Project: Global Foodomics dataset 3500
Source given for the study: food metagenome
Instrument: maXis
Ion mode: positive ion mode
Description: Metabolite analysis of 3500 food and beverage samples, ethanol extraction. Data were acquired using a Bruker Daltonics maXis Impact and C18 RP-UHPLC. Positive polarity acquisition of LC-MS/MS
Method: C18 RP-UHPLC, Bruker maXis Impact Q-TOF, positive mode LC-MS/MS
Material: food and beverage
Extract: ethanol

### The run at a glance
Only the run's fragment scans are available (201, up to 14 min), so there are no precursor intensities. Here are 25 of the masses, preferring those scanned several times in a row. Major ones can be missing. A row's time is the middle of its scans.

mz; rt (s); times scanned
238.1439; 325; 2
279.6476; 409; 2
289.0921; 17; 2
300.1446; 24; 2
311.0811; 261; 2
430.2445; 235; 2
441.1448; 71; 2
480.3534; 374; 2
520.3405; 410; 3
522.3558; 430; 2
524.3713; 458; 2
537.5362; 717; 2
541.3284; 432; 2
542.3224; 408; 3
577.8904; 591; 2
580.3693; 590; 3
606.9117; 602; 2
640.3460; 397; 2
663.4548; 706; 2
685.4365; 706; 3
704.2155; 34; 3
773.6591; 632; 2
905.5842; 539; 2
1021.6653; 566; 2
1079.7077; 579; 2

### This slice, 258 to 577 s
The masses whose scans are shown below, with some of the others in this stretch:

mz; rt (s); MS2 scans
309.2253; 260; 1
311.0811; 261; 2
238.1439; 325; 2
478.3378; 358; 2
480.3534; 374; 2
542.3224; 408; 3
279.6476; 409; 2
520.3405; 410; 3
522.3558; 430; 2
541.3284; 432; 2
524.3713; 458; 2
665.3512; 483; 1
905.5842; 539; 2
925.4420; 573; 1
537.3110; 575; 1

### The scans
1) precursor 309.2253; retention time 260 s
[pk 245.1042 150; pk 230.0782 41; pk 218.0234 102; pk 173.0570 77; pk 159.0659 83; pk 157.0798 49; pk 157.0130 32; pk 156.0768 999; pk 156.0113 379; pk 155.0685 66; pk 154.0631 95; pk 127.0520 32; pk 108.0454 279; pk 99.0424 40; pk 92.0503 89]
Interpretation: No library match. Formula: undetermined. Fragments with one fitting formula: 92.0503 C6H6N+.

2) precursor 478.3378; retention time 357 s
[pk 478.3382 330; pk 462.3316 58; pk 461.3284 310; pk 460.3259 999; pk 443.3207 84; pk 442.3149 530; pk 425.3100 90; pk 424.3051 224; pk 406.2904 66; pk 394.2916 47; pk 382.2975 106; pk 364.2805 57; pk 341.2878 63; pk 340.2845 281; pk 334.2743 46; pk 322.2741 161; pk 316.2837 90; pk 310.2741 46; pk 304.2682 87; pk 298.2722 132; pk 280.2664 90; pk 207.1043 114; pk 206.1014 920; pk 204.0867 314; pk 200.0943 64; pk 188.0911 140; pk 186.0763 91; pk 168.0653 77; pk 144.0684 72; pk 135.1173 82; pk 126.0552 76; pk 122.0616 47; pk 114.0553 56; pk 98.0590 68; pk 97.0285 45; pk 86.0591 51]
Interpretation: Ion C24H48NO8+, likely [M+H]+ of C24H47NO8; structure open.

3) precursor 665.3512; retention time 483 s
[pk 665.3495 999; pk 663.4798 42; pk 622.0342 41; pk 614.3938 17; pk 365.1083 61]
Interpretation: Tentative composition C33H54NaO12+.

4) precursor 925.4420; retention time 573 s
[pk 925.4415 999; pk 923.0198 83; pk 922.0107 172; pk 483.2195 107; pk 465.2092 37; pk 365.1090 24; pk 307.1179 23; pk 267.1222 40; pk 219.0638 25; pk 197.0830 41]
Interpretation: Tentative composition C44H70NaO19+. This ion alone may not settle the call.

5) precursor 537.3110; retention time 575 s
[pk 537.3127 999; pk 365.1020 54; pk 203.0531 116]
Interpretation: Tentative composition C31H47NaO4P+. This ion alone may not settle the call.

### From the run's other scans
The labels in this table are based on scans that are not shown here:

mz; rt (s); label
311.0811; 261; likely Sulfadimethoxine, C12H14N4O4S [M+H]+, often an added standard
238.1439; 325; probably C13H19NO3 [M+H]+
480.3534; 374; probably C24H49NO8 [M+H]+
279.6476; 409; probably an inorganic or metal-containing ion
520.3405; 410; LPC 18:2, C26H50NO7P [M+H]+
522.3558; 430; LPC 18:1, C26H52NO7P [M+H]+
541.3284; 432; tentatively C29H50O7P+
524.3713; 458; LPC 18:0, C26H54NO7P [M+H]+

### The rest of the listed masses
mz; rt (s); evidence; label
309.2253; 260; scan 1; unknown
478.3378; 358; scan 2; probably C24H47NO8 [M+H]+
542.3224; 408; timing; probably [M+Na]+ of the molecule that gives 520.3405 (LPC 18:2)
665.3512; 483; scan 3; tentatively C33H54NaO12+
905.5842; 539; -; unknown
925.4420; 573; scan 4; tentatively C44H70NaO19+
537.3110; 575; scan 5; tentatively C31H47NaO4P+

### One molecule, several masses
- At 410 s, 2 masses probably come from one molecule, LPC 18:2 (C26H50NO7P): 520.3405 [M+H]+ and 542.3224 [M+Na]+.